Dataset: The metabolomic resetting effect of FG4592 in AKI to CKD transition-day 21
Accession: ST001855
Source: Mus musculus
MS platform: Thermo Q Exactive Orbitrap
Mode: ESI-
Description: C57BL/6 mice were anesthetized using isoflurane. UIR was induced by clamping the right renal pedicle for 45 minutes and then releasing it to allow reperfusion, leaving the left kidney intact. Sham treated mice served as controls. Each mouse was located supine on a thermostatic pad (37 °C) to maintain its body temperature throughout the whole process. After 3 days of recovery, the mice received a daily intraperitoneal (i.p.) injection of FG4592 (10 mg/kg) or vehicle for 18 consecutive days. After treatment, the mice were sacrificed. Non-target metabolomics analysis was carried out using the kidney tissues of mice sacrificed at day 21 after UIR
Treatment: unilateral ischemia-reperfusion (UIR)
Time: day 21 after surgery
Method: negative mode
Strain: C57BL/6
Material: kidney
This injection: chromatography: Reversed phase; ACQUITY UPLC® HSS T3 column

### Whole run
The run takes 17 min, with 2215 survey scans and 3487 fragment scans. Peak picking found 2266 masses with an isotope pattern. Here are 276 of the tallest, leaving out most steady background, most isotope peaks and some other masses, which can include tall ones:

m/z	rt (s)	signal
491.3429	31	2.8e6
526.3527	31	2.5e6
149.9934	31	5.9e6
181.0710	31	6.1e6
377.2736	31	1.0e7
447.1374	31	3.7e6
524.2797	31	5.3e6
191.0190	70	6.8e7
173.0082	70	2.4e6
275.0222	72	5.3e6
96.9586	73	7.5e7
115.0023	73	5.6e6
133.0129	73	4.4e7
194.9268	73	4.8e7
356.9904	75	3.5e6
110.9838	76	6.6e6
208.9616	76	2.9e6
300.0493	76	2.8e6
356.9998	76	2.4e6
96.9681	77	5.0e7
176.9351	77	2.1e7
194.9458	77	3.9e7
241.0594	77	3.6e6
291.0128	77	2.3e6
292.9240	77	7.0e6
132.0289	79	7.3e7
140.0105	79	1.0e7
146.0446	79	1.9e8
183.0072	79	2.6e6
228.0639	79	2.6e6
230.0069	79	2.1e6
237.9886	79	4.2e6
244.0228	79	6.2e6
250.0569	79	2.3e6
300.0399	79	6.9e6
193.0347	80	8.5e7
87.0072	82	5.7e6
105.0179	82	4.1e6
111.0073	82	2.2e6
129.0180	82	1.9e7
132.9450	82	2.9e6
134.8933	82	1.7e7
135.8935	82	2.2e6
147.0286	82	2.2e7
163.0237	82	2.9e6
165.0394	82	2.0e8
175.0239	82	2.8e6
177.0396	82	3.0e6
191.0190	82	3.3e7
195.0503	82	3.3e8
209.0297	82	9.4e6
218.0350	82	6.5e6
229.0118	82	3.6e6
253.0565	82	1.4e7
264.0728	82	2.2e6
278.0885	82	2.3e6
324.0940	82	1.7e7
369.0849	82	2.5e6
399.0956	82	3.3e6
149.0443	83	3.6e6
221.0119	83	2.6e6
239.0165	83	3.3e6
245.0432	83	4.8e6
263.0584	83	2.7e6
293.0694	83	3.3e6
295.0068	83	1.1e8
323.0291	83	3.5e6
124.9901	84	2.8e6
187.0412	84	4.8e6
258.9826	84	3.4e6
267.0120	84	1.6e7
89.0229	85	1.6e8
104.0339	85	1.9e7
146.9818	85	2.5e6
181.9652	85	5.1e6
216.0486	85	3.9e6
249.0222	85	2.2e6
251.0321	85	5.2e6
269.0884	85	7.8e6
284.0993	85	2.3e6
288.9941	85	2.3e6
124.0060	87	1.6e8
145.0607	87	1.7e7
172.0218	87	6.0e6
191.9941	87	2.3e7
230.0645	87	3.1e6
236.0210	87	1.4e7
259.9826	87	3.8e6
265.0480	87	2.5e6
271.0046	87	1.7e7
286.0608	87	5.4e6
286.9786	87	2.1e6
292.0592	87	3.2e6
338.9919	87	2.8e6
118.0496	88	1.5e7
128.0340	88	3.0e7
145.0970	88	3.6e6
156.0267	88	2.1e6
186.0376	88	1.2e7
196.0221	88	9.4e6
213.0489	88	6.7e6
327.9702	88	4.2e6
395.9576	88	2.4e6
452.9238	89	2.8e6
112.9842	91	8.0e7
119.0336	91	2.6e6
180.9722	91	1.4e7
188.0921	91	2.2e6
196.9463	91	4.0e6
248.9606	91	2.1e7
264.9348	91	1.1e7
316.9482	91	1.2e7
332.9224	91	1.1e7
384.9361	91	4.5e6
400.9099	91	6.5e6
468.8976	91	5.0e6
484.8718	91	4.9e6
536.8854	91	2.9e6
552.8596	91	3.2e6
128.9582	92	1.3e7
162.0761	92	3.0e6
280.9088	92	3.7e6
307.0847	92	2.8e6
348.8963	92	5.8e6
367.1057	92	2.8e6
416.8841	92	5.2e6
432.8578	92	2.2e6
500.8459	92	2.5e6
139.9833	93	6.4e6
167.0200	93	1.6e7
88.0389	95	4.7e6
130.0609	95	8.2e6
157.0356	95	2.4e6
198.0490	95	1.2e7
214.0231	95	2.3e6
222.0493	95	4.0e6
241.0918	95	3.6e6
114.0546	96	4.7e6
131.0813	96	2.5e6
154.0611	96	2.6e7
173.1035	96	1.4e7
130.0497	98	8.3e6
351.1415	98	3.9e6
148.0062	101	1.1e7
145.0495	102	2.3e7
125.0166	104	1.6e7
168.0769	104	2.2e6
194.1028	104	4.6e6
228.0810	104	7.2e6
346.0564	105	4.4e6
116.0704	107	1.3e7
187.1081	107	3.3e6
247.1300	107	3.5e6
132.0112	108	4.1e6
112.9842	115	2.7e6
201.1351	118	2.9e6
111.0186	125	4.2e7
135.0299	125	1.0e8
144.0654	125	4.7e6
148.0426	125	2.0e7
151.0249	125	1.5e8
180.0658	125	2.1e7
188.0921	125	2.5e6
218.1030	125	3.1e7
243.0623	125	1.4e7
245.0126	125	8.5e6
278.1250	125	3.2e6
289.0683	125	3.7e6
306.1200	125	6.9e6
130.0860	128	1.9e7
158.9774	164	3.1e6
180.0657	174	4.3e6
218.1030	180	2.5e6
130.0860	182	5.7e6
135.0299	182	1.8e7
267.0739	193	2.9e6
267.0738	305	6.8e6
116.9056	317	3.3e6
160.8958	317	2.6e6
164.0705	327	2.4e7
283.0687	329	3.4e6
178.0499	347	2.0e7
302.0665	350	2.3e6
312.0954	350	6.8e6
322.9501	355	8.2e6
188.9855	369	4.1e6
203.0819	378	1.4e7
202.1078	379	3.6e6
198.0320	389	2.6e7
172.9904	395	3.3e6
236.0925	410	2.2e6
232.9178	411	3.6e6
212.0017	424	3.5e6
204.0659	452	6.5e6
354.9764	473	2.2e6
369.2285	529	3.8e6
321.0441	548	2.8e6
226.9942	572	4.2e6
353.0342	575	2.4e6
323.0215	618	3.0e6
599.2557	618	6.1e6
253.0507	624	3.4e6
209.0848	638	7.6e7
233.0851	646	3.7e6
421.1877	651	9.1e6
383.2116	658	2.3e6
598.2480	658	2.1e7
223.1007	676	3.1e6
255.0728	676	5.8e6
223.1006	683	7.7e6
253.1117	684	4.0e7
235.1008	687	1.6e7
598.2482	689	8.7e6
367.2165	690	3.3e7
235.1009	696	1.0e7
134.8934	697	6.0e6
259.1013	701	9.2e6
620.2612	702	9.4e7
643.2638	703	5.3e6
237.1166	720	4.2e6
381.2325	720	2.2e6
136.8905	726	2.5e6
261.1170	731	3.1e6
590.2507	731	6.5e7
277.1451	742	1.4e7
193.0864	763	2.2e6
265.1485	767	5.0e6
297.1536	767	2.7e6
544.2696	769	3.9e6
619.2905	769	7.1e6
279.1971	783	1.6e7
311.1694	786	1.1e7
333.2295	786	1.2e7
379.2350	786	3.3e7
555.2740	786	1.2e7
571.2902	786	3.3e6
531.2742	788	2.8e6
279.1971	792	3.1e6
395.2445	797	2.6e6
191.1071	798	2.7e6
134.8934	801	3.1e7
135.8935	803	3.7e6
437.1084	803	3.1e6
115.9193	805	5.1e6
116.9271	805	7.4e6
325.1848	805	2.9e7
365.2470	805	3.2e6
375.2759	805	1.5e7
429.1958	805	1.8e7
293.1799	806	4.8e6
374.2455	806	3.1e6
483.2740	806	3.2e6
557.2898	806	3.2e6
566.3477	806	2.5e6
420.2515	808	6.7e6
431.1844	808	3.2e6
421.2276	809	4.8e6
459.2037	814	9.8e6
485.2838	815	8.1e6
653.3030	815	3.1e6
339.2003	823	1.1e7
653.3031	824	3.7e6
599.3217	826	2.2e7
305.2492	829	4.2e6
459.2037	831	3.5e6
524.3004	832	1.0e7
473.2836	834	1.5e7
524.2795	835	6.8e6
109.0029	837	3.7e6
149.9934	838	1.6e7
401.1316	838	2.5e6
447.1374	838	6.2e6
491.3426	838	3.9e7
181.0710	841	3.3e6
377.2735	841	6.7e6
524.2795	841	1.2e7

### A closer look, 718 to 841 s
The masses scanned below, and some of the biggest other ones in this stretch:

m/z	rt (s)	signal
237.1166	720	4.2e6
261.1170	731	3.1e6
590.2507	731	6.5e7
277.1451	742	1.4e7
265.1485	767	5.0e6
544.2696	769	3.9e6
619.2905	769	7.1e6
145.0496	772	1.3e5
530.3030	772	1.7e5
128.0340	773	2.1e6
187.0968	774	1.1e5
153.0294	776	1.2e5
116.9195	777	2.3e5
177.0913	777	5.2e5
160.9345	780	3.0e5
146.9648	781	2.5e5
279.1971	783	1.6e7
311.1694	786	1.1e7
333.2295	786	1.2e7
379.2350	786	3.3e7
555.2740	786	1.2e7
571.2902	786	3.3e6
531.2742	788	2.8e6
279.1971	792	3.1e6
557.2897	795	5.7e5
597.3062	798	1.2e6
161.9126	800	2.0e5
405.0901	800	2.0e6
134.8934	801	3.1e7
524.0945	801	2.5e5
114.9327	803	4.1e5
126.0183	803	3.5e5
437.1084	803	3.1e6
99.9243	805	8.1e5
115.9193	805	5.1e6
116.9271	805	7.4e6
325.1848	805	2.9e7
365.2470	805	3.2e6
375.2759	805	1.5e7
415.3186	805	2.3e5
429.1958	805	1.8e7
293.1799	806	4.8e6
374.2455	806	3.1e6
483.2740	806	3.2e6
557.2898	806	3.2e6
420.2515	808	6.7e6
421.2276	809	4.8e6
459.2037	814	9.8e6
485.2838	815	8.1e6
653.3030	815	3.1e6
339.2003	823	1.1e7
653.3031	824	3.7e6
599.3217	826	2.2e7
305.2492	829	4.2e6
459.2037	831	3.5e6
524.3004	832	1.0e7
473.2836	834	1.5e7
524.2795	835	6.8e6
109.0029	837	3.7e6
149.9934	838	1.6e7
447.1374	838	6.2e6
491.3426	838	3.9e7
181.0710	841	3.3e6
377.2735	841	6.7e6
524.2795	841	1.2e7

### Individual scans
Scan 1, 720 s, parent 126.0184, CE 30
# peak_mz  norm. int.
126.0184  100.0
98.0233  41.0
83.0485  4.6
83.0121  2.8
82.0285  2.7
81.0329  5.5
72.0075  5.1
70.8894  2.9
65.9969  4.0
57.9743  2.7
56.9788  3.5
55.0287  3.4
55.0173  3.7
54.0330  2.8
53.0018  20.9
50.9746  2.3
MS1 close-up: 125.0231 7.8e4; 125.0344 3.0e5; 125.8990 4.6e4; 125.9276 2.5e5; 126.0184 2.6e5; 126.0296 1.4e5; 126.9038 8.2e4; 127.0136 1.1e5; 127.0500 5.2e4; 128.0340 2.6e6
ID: Ion C5H4NO3-, likely [M-H]- of C5H5NO3; structure open. The spectrum may be mixed.
Peak assignments:
m/z 53.0018 C3HO- loss of C2H3NO2
m/z 54.0330 C3H4N- loss of C2O3
m/z 55.0173 C3H3O- loss of C2HNO2
m/z 65.9969 C3NO- loss of C2H4O2
m/z 72.0075 C2H2NO2- loss of C3H2O
m/z 82.0285 C4H4NO- loss of CO2
m/z 83.0121 C4H3O2- loss of HNCO
m/z 98.0233 C4H4NO2- loss of CO
m/z 126.0184 C5H4NO3- precursor

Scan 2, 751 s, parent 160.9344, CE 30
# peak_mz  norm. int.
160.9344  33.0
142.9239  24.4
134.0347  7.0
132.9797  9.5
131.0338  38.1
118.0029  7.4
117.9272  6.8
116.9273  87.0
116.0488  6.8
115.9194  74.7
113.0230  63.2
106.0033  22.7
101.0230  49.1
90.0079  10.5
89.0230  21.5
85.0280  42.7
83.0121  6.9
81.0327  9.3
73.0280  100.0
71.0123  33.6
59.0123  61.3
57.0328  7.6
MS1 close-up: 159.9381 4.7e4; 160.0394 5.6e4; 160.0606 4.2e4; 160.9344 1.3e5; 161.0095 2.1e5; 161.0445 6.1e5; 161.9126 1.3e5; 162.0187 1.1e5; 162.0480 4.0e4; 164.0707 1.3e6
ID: Unknown. The spectrum may be mixed.

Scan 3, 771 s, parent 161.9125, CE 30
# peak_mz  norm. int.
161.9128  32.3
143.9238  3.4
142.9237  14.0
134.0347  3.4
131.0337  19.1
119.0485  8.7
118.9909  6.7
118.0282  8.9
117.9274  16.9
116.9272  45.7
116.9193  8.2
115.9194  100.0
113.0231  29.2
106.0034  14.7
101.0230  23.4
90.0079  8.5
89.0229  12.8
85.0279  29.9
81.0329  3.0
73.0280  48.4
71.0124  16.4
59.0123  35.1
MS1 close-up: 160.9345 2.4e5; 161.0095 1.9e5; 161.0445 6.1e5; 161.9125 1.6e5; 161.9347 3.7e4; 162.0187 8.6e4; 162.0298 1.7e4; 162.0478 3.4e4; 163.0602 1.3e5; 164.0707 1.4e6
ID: Unassigned. The spectrum may be mixed.

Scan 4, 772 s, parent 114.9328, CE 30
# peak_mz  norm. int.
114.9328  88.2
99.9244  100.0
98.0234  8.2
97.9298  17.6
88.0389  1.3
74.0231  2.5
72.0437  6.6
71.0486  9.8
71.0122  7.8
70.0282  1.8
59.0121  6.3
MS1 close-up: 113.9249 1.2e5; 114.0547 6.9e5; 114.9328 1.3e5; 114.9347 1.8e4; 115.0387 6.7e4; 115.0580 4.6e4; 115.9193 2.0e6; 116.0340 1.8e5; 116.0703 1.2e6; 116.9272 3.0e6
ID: Unassigned.

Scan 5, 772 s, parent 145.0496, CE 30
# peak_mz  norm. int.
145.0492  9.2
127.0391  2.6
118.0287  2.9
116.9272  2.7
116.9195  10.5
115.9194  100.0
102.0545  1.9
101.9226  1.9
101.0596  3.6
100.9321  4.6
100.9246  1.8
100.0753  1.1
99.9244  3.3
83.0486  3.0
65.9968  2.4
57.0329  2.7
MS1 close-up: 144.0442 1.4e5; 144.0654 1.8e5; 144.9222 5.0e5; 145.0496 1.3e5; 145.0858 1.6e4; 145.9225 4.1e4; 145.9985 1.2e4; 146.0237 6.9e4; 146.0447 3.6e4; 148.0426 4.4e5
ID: Best ion formula, uncertain: C6H9O4-. Much of the strong signal is not assigned to this ion. The spectrum may be mixed.

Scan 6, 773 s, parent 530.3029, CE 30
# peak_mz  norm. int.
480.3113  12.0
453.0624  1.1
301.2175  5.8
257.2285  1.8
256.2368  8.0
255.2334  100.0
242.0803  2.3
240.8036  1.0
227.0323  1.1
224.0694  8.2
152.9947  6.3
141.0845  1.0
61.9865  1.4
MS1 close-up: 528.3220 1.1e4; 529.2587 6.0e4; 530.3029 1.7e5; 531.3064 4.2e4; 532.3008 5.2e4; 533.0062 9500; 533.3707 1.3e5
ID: Probably LPC 16:0, C24H50NO7P, as [M+Cl]-.
Peak assignments:
m/z 255.2334 C16H31O2-

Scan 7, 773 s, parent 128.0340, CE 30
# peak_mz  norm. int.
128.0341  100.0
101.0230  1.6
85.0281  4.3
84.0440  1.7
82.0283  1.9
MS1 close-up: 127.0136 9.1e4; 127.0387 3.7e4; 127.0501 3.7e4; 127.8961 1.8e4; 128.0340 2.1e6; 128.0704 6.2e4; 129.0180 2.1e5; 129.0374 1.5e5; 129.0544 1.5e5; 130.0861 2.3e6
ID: Ion formula C5H6NO3-; adduct and structure open. This scan alone may not settle the call.
Peak assignments:
m/z 82.0283 C4H4NO- loss of CH2O2
m/z 84.0440 C4H6NO- loss of CO2
m/z 85.0281 C4H5O2- loss of HNCO
m/z 101.0230 C4H5O3- loss of HCN
m/z 128.0341 C5H6NO3- precursor

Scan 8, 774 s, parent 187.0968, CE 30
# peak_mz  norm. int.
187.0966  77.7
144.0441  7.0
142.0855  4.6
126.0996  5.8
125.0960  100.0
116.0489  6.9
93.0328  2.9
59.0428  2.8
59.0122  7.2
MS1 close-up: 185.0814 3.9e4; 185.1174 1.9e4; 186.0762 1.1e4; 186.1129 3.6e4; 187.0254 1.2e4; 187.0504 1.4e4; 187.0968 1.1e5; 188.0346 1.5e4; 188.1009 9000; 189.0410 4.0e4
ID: Tentatively Azelaic acid, O=C(O)CCCCCCCC(=O)O (C9H16O4, [M-H]-). Class: Fatty Acyls.
Peak assignments:
m/z 59.0122 C2H3O2-
m/z 125.0960 C8H13O- loss of CH2O3
m/z 187.0966 C9H15O4- precursor
Possible structures for C9H16O4 [M-H]- (probability):
Azelaic acid, O=C(O)CCCCCCCC(=O)O 0.53
3-ethylheptanedioic acid, CCC(CCCC(=O)O)CC(=O)O 0.06
3,4-dimethylheptanedioic acid, CC(CCC(=O)O)C(C)CC(=O)O 0.05
other 0.36

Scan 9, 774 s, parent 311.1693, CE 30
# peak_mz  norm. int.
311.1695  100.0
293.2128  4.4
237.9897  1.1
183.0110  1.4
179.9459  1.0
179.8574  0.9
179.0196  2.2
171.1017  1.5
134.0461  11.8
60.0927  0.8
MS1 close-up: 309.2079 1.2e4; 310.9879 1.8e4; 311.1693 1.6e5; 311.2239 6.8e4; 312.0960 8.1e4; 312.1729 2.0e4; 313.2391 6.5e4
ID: Ion formula C17H27O3S-; adduct and structure open. This scan alone may not settle the call.

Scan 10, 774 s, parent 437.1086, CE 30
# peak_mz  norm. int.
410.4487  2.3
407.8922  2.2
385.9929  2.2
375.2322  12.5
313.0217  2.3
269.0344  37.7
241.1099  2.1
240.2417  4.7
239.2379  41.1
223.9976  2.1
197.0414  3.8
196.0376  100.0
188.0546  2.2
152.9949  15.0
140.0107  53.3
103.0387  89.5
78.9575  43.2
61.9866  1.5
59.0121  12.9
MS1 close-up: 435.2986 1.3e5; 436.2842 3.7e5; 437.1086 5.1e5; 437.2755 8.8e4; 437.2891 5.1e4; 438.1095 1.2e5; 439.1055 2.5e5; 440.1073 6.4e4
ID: Ranked ion formulas (unconfirmed): C17H26ClN2O7S-, score 0.09. Small ions: 103.0387 C4H7O3-, 59.0121 C2H3O2-.

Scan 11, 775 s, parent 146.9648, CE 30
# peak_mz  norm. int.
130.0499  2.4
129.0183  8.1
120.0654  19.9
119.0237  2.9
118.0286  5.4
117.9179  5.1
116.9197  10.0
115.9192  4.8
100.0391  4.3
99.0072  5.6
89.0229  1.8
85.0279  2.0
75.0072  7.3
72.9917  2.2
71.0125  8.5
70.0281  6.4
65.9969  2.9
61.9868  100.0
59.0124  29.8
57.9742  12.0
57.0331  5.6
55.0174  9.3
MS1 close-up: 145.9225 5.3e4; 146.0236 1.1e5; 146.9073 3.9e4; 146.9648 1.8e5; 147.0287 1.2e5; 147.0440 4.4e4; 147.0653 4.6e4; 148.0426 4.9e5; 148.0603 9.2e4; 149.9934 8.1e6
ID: No annotation. The spectrum may be mixed.

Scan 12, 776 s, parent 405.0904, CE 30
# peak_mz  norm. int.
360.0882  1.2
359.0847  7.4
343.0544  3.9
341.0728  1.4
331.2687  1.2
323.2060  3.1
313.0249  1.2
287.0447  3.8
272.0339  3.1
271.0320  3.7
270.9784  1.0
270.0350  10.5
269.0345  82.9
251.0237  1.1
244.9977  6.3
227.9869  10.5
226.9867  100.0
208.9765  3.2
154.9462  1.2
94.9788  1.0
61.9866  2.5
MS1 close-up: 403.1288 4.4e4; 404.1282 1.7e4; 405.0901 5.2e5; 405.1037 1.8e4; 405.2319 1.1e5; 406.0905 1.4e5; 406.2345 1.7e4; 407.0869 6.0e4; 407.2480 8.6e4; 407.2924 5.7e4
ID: Ranked ion formulas (unconfirmed): C19H15F2N2O6-, score 0.17.

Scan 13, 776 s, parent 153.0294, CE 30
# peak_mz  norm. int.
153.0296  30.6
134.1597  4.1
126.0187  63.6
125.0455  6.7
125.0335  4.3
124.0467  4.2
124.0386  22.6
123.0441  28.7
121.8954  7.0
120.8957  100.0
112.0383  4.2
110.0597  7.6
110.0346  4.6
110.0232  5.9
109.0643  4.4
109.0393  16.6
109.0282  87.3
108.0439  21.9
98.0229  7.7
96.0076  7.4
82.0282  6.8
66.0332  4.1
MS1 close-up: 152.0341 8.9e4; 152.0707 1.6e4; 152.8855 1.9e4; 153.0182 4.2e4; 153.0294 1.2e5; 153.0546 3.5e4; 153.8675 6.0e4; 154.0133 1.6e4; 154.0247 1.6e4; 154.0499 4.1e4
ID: Best ion formula, uncertain: C6H5N2O3-. Another ion of the same compound would help confirm this.

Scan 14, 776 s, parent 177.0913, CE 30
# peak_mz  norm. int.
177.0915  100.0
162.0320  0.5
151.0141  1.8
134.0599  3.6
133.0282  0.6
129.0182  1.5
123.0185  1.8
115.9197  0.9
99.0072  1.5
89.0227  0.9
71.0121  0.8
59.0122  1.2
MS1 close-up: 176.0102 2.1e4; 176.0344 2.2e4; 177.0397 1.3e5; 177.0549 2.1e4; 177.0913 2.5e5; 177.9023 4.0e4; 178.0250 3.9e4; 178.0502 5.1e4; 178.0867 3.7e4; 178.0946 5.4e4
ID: Best ion formula, uncertain: C11H13O2-.

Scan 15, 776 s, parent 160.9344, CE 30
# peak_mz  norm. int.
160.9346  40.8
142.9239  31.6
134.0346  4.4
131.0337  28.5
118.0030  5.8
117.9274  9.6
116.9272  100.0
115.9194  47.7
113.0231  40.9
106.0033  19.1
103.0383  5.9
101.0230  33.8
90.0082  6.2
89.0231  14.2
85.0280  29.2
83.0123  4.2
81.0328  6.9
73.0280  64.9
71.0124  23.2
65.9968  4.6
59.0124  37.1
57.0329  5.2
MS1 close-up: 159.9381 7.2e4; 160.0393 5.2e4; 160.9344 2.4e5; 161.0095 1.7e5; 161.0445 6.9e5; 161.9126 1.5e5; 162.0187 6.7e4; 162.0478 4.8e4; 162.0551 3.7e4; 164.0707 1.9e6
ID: Likely inorganic or metal-containing ion. This scan alone may not settle the call. The spectrum may be mixed.

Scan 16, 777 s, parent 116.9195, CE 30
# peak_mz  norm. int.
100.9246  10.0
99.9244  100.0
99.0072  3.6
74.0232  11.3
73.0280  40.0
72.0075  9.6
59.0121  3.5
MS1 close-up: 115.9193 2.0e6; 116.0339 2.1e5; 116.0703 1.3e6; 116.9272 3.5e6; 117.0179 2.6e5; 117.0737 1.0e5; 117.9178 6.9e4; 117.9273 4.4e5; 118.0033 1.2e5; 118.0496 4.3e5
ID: Unknown. The spectrum may be mixed.

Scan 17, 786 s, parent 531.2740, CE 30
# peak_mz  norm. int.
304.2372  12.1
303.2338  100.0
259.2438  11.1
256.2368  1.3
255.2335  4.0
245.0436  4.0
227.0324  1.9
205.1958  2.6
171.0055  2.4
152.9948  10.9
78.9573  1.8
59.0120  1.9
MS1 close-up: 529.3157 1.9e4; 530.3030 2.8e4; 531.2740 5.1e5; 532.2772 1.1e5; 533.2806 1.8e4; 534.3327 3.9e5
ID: lysophosphatidylglycerol; LPG 20:4; C26H45O9P; [M-H]-.
Peak assignments:
m/z 152.9948 C3H6O5P-

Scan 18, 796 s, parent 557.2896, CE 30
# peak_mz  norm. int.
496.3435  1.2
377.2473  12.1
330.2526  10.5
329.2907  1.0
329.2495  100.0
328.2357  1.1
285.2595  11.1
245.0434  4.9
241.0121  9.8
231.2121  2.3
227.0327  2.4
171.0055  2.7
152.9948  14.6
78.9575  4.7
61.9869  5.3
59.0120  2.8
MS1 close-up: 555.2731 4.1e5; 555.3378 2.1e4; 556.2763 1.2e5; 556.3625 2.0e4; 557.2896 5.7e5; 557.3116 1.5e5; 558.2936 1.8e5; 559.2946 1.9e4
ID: Level 3: LPG 22:5 | C28H47O9P | [M-H]-. The chain is known only by its carbons and double bonds.
Peak assignments:
m/z 78.9575 O3P-
m/z 152.9948 C3H6O5P-

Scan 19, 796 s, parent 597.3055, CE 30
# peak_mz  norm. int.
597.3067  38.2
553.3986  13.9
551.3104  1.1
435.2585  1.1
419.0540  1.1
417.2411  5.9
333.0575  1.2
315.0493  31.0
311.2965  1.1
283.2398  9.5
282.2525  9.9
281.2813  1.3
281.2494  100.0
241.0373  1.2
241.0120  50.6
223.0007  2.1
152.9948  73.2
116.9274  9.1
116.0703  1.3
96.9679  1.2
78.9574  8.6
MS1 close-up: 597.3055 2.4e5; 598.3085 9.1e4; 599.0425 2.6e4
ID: lysophosphatidylinositol; LPI 18:1; C27H51O12P; [M-H]-.
Peak assignments:
m/z 78.9574 O3P-
m/z 152.9948 C3H6O5P-
m/z 283.2398 C21H31-
m/z 417.2411 C21H38O6P-

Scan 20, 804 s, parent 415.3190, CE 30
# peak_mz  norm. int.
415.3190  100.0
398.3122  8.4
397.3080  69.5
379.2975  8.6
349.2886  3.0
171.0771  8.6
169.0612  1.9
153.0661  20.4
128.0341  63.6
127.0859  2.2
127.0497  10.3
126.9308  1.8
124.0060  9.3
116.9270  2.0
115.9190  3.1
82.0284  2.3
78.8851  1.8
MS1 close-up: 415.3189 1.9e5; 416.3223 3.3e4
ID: Losses from the precursor: H2O to 397.3080, 2 H2O to 379.2975.

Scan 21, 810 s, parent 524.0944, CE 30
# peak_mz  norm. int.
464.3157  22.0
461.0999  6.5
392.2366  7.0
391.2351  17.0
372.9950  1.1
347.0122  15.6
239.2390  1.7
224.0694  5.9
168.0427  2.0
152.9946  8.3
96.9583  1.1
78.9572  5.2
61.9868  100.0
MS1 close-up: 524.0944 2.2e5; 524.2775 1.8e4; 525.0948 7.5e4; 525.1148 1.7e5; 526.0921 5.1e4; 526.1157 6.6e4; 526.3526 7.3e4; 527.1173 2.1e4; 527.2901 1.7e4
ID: Ranked ion formulas (unconfirmed): C22H23NO12P-, score 0.13.

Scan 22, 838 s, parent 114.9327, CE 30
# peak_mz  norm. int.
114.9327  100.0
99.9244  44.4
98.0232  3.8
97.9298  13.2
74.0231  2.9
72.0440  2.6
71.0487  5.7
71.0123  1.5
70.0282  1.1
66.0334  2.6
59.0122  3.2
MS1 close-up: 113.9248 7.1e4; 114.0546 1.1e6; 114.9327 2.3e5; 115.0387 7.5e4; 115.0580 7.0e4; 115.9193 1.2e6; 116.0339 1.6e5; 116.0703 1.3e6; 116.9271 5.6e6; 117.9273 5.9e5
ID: No annotation.

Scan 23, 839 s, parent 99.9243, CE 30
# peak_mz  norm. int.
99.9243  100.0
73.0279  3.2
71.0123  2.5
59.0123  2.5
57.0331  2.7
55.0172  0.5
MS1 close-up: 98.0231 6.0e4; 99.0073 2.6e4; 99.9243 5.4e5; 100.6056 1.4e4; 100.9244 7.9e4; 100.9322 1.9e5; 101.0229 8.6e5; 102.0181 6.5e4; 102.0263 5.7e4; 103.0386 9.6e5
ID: Unassigned.

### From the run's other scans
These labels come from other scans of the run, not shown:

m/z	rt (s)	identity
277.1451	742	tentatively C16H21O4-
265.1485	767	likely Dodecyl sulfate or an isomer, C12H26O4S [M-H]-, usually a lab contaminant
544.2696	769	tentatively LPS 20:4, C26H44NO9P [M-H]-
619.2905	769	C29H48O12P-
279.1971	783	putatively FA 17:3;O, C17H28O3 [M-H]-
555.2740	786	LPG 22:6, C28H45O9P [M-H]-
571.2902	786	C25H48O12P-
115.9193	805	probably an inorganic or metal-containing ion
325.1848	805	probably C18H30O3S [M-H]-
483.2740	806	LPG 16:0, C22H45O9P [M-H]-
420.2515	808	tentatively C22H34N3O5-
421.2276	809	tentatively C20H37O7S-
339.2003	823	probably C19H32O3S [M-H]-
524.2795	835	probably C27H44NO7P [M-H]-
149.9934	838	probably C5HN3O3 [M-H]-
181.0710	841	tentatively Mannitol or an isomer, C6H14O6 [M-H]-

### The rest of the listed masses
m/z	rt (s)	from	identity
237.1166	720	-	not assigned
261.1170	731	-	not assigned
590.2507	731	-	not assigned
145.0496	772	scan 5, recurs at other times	tentatively C6H9O4- (the spectrum may be mixed) (perhaps background, or a peak's tail)
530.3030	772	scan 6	likely LPC 16:0, C24H50NO7P [M+Cl]-
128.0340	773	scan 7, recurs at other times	probably C5H6NO3- (perhaps background, or a peak's tail)
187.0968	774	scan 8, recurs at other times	tentatively Azelaic acid, C9H16O4 [M-H]- (perhaps background, or a peak's tail)
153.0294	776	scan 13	tentatively C6H5N2O3-
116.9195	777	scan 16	not assigned
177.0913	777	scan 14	tentatively C11H13O2-
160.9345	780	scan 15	probably an inorganic or metal-containing ion
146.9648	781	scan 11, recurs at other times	not assigned (perhaps background, or a peak's tail)
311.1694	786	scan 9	probably C17H27O3S-
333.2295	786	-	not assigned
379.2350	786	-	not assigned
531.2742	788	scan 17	LPG 20:4, C26H45O9P [M-H]-
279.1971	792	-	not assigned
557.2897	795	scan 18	LPG 22:5, C28H47O9P [M-H]-
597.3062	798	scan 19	LPI 18:1, C27H51O12P [M-H]-
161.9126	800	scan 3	not assigned
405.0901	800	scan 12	not assigned
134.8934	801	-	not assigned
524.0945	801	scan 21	not assigned
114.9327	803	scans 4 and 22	not assigned
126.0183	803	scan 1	probably C5H5NO3 [M-H]- (the spectrum may be mixed)
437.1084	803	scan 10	not assigned
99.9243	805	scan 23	not assigned
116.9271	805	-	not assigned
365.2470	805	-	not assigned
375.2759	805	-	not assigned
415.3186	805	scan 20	not assigned
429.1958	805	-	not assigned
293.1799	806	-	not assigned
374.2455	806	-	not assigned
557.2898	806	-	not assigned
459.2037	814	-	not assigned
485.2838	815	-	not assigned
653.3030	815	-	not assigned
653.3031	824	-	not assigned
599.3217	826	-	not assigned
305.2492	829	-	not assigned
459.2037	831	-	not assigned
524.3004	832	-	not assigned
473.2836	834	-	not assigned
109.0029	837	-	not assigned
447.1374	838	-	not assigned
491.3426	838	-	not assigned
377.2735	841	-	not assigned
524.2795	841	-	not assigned